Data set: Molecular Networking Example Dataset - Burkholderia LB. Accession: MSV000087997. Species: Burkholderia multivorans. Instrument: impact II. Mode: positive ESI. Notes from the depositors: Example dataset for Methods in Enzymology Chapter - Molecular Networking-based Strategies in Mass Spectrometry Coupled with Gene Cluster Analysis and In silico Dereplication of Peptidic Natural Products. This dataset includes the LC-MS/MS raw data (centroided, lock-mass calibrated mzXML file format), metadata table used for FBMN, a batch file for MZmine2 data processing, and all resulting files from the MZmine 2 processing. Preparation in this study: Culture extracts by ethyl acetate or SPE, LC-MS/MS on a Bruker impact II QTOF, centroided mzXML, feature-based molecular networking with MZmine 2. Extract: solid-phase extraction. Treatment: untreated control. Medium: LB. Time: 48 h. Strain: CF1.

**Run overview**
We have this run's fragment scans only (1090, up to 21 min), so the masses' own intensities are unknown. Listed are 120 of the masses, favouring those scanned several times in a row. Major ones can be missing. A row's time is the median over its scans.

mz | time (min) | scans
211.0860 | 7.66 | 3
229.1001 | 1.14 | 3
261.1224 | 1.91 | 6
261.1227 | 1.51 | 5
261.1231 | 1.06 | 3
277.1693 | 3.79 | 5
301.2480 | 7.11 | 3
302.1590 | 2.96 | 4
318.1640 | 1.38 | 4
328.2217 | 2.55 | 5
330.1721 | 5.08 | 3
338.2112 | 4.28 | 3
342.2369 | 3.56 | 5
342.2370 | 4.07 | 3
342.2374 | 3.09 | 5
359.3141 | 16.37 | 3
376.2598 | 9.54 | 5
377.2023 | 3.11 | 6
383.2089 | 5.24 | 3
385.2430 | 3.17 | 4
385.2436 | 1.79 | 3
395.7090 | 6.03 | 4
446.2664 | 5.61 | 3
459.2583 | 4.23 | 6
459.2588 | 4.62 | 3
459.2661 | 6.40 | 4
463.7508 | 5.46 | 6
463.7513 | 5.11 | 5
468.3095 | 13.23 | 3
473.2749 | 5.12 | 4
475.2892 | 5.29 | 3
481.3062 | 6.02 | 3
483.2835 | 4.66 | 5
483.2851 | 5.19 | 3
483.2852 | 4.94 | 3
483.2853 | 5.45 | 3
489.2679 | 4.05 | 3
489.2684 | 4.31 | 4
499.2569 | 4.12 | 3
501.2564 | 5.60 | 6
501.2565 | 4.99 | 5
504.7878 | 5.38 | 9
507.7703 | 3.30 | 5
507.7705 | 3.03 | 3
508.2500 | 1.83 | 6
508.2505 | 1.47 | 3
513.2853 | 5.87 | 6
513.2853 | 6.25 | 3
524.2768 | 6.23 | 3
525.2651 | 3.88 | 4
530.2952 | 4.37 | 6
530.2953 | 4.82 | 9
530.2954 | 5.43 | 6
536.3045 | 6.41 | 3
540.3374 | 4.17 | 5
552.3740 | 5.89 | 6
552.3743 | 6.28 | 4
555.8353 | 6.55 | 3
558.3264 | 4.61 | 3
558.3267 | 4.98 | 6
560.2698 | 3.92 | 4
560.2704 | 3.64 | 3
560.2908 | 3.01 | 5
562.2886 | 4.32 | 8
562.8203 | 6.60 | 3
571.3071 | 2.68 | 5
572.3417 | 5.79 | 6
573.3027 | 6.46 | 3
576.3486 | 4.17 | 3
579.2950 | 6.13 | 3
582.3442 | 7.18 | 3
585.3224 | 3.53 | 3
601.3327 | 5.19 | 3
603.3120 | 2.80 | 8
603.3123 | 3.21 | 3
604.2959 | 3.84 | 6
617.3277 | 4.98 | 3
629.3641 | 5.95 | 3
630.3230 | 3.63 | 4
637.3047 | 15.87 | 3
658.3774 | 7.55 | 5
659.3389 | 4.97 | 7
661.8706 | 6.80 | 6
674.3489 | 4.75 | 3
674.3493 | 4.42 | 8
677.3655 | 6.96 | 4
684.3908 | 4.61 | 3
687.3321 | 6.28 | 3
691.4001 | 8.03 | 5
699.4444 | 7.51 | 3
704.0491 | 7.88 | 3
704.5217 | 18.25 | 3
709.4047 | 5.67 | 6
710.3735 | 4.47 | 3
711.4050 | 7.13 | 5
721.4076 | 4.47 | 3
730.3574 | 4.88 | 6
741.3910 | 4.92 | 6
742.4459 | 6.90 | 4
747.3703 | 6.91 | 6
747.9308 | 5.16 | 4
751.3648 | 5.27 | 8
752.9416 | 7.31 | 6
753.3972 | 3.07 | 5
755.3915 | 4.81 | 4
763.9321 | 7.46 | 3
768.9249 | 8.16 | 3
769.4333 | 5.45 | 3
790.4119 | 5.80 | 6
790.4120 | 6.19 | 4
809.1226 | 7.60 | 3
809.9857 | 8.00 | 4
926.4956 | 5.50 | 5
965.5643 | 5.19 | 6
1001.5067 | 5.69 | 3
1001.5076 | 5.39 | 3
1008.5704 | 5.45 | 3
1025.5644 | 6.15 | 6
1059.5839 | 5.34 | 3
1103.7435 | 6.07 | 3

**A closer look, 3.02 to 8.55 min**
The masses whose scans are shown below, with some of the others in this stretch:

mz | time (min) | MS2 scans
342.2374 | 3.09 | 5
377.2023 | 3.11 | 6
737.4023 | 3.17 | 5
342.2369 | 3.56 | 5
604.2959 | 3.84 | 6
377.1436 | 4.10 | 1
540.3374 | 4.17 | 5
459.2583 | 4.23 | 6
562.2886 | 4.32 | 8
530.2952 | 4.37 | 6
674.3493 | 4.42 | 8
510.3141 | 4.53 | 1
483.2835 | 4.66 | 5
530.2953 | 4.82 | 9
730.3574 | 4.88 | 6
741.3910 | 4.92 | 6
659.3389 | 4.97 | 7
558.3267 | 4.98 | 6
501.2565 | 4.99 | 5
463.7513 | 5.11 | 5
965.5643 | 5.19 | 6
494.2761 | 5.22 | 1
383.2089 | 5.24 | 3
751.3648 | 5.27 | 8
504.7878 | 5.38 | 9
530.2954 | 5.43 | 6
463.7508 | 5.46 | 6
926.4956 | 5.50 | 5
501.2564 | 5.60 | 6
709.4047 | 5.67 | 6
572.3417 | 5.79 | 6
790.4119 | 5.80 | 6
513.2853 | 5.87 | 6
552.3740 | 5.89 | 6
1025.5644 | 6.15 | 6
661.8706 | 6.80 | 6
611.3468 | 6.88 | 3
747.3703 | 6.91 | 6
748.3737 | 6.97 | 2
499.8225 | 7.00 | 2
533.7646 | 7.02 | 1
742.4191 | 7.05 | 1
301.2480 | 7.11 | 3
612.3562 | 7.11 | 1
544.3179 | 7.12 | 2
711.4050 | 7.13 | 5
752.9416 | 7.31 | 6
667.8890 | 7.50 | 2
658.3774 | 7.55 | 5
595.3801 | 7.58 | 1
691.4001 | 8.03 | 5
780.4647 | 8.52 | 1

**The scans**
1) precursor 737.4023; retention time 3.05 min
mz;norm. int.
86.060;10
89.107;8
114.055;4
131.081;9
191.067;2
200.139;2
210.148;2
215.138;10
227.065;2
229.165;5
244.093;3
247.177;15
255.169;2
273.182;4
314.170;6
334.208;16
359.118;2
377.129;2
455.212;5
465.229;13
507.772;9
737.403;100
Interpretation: Ion formula probably C30H57N8O13+. (p = 0.56).
Peaks:
737.403 C30H57N8O13+ precursor
247.177 C10H23N4O3+
229.165 C10H21N4O2+
215.138 C10H19N2O3+
210.148 C12H20NO2+
200.139 C9H18N3O2+
131.081 C5H11N2O2+
114.055 C5H8NO2+
89.107 C4H13N2+
86.060 C4H8NO+

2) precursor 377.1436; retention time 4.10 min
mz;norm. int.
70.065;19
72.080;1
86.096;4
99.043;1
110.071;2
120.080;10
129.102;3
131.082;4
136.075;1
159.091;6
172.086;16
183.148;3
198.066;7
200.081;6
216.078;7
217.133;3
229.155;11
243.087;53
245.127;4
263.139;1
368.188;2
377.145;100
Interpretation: [M+H]+ of C17H20N4O6, probably Riboflavin, Cc1cc2nc3c(=O)[nH]c(=O)nc-3n(CC(O)C(O)C(O)CO)c2cc1C. (p = 0.82). Likely class: Pteridines and derivatives.
Peaks:
377.145 C17H21N4O6+ precursor
245.127 C14H17N2O2+
217.133 C13H17N2O+
200.081 C11H10N3O+
198.066 C11H8N3O+
172.086 C10H10N3+
159.091 C10H11N2+
131.082 C5H11N2O2+
129.102 C6H13N2O+
120.080 C8H10N+
86.096 C5H12N+
70.065 C4H8N+
Chance of each structure for C17H20N4O6 [M+H]+:
0.82 Riboflavin, Cc1cc2nc3c(=O)[nH]c(=O)nc-3n(CC(O)C(O)C(O)CO)c2cc1C
0.03 Cc1cc2nc3[nH]c(=O)n(CC(O)C(O)C(O)CO)c(=O)c3nc2cc1C
0.03 Cc1cccc2c1nc1c(=O)n(C)c(=O)nc-1n2CC(O)C(O)C(O)CO
0.12 something else

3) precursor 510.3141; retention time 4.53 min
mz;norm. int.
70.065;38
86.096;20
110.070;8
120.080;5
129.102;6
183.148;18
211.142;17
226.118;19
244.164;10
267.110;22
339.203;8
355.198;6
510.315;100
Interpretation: Fragments with one fitting formula: 86.096 C5H12N+, 70.065 C4H8N+. No confident formula. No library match.

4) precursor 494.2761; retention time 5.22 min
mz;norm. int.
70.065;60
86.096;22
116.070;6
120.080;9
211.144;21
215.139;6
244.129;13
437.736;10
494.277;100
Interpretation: Fragments with one fitting formula: 116.070 C5H10NO2+, 86.096 C5H12N+, 70.065 C4H8N+. No confident formula. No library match.

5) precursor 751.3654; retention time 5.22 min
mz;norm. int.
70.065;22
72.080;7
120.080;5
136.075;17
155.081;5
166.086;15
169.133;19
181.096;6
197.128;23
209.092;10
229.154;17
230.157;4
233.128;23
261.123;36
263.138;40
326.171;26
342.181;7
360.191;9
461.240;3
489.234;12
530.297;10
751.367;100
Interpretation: [M+H]+ of C38H50N6O10; probably CC(C)C(NC(=O)C1CCCN1C(=O)C(N)Cc1ccc(O)cc1)C(=O)NC(CCC(=O)O)C(=O)N1CCCC1C(=O)NC(Cc1ccccc1)C(=O)O or a near isomer. (p = 0.71).
Peaks:
751.367 C38H51N6O10+ precursor
263.138 C14H19N2O3+
261.123 C14H17N2O3+
233.128 C13H17N2O2+
229.154 C11H21N2O3+
209.092 C10H13N2O3+
197.128 C10H17N2O2+
181.096 C9H13N2O2+
169.133 C9H17N2O+
166.086 C9H12NO2+
155.081 C7H11N2O2+
136.075 C8H10NO+
120.080 C8H10N+
72.080 C4H10N+
70.065 C4H8N+

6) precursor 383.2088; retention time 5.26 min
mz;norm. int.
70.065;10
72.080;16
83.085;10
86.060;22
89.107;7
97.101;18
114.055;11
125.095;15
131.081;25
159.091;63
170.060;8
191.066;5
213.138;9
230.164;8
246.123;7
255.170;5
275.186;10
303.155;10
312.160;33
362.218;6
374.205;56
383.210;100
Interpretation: Fragments with one fitting formula: 97.101 C7H13+, 89.107 C4H13N2+, 86.060 C4H8NO+, 83.085 C6H11+, 72.080 C4H10N+, 70.065 C4H8N+. No confident formula. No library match.

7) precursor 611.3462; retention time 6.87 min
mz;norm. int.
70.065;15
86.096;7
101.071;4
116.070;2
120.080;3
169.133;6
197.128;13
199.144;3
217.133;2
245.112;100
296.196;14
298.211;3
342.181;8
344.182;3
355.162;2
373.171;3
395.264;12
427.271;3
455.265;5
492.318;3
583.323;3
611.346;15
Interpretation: Fragments with one fitting formula: 86.096 C5H12N+, 70.065 C4H8N+. No confident formula. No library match.

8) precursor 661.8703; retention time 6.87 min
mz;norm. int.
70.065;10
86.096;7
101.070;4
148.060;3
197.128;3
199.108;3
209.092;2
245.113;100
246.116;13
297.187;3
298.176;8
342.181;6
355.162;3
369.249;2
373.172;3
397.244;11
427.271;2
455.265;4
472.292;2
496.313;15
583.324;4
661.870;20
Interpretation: Fragments with one fitting formula: 86.096 C5H12N+, 70.065 C4H8N+. No confident formula. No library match.

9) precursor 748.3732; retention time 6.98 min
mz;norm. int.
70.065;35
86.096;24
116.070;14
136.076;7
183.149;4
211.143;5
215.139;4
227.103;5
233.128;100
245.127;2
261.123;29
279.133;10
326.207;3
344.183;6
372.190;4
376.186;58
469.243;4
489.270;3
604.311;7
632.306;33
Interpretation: Likely formula C39H50N6O9 ([M+H]+, ion C39H51N6O9+). The selected precursor is its M+1 isotope peak. (p = 0.82)

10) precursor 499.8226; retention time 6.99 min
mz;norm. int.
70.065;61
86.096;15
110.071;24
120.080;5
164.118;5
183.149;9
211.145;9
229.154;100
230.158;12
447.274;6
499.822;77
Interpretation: Fragments with one fitting formula: 86.096 C5H12N+, 70.065 C4H8N+. No confident formula. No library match.

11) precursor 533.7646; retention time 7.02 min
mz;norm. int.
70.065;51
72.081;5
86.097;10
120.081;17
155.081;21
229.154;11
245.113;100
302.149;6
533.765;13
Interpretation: Fragments with one fitting formula: 120.081 C8H10N+, 86.097 C5H12N+, 72.081 C4H10N+, 70.065 C4H8N+. No confident formula. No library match.

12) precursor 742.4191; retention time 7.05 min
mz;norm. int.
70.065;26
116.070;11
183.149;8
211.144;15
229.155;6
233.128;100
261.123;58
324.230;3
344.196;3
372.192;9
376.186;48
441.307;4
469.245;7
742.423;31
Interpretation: Fragments with one fitting formula: 116.070 C5H10NO2+, 70.065 C4H8N+. No confident formula. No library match.

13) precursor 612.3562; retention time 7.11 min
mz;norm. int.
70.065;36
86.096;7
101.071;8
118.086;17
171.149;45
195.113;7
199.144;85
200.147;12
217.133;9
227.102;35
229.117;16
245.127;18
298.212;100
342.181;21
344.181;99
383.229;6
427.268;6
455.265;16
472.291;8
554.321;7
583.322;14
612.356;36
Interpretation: Fragments with one fitting formula: 118.086 C5H12NO2+, 101.071 C4H9N2O+, 86.096 C5H12N+, 70.065 C4H8N+. No confident formula. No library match.

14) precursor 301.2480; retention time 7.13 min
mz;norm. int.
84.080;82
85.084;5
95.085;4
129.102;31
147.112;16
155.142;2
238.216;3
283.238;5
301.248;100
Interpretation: [M+H]+ of C16H32N2O3; best candidate, uncertain: Lys-C10:0, CCCCCCCCCC(=O)NC(CCCCN)C(=O)O. (p = 0.64). Likely class: Carboxylic acids and derivatives.
Peaks:
301.248 C16H33N2O3+ precursor
283.238 C16H31N2O2+ loss of H2O
147.112 C6H15N2O2+
129.102 C6H13N2O+
95.085 C7H11+
84.080 C5H10N+
Chance of each structure for C16H32N2O3 [M+H]+:
0.64 Lys-C10:0, CCCCCCCCCC(=O)NC(CCCCN)C(=O)O
0.36 something else

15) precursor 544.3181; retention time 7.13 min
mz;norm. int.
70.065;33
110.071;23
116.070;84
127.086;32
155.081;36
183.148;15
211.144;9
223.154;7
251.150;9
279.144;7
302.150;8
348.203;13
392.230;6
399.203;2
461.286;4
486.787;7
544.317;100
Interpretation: Fragments with one fitting formula: 116.070 C5H10NO2+, 70.065 C4H8N+. No confident formula. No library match.

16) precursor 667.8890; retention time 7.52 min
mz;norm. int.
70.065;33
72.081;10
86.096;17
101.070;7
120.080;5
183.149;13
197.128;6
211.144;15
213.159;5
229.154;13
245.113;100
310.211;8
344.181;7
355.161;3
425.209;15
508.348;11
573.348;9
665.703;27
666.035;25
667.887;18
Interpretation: Fragments with one fitting formula: 101.070 C4H9N2O+, 86.096 C5H12N+, 72.081 C4H10N+, 70.065 C4H8N+. No confident formula. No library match.

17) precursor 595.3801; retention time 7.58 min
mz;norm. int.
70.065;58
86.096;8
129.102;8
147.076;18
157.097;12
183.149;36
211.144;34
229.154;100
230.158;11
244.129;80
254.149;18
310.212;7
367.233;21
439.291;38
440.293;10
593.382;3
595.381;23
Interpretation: Likely formula C29H50N6O7 ([M+H]+, ion C29H51N6O7+). (p = 0.99).
Peaks:
595.381 C29H51N6O7+ precursor
367.233 C18H31N4O4+
310.212 C16H28N3O3+
254.149 C12H20N3O3+
244.129 C10H18N3O4+
229.154 C11H21N2O3+
211.144 C11H19N2O2+
157.097 C7H13N2O2+
147.076 C5H11N2O3+
129.102 C6H13N2O+
86.096 C5H12N+
70.065 C4H8N+

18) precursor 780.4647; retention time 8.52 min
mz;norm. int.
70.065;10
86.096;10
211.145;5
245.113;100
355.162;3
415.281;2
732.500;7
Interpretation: Fragments with one fitting formula: 86.096 C5H12N+, 70.065 C4H8N+. No confident formula. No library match.

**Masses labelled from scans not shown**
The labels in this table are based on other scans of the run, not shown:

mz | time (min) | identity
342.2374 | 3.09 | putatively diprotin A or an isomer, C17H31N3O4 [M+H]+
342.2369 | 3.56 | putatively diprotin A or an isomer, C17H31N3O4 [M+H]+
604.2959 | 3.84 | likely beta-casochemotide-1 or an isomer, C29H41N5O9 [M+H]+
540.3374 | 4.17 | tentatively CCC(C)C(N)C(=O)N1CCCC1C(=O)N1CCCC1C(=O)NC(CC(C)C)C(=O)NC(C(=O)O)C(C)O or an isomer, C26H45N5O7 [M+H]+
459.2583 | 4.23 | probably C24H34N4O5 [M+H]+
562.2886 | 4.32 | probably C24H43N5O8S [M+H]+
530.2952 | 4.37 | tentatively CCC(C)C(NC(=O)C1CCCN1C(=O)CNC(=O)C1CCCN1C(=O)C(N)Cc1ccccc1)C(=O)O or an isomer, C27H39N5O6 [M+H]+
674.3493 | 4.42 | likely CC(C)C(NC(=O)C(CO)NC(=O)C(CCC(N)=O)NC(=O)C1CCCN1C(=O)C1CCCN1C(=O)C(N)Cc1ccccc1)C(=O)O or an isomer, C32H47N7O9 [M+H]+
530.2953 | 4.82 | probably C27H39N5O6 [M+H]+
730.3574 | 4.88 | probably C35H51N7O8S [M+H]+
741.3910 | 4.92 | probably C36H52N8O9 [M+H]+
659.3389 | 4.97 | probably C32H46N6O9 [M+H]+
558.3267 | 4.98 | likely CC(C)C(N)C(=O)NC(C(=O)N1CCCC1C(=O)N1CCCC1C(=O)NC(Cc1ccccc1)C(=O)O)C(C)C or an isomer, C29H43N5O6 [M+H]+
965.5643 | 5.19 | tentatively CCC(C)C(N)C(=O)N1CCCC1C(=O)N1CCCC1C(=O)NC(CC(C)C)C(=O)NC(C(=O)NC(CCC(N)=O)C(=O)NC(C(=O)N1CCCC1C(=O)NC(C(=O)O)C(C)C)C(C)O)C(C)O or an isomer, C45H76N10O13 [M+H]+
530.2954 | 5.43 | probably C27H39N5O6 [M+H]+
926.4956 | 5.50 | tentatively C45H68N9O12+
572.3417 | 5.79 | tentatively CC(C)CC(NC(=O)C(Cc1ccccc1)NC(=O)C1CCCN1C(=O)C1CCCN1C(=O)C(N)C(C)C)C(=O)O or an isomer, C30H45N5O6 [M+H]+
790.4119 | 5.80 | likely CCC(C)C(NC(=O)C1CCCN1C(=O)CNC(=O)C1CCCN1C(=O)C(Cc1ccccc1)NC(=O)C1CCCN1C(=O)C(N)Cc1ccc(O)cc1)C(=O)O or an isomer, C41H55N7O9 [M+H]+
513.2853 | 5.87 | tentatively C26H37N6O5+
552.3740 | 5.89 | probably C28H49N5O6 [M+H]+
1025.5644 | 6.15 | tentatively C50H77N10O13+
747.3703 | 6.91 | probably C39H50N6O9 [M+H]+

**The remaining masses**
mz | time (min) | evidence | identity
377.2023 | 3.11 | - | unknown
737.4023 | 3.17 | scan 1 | tentatively C30H57N8O13+
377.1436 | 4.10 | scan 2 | likely Riboflavin, C17H20N4O6 [M+H]+
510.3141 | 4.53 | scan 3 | unknown
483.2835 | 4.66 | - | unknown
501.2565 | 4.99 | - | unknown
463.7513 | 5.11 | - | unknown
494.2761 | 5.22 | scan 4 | unknown
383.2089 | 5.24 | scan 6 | unknown
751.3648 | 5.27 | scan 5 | likely CC(C)C(NC(=O)C1CCCN1C(=O)C(N)Cc1ccc(O)cc1)C(=O)NC(CCC(=O)O)C(=O)N1CCCC1C(=O)NC(Cc1ccccc1)C(=O)O or an isomer, C38H50N6O10 [M+H]+
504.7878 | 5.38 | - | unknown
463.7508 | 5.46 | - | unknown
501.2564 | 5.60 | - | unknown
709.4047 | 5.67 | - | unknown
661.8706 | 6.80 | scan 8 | unknown
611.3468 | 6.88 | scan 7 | unknown
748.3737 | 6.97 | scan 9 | perhaps an isotope peak of C39H51N6O9+
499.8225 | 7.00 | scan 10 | unknown
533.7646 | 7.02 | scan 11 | unknown
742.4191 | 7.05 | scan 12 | unknown
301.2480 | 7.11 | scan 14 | tentatively Lys-C10:0, C16H32N2O3 [M+H]+
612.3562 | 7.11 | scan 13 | unknown
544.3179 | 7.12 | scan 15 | unknown
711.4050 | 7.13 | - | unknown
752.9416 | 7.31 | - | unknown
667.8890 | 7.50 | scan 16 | unknown
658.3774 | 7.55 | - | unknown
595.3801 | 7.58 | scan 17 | probably C29H50N6O7 [M+H]+
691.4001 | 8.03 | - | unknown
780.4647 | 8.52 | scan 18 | unknown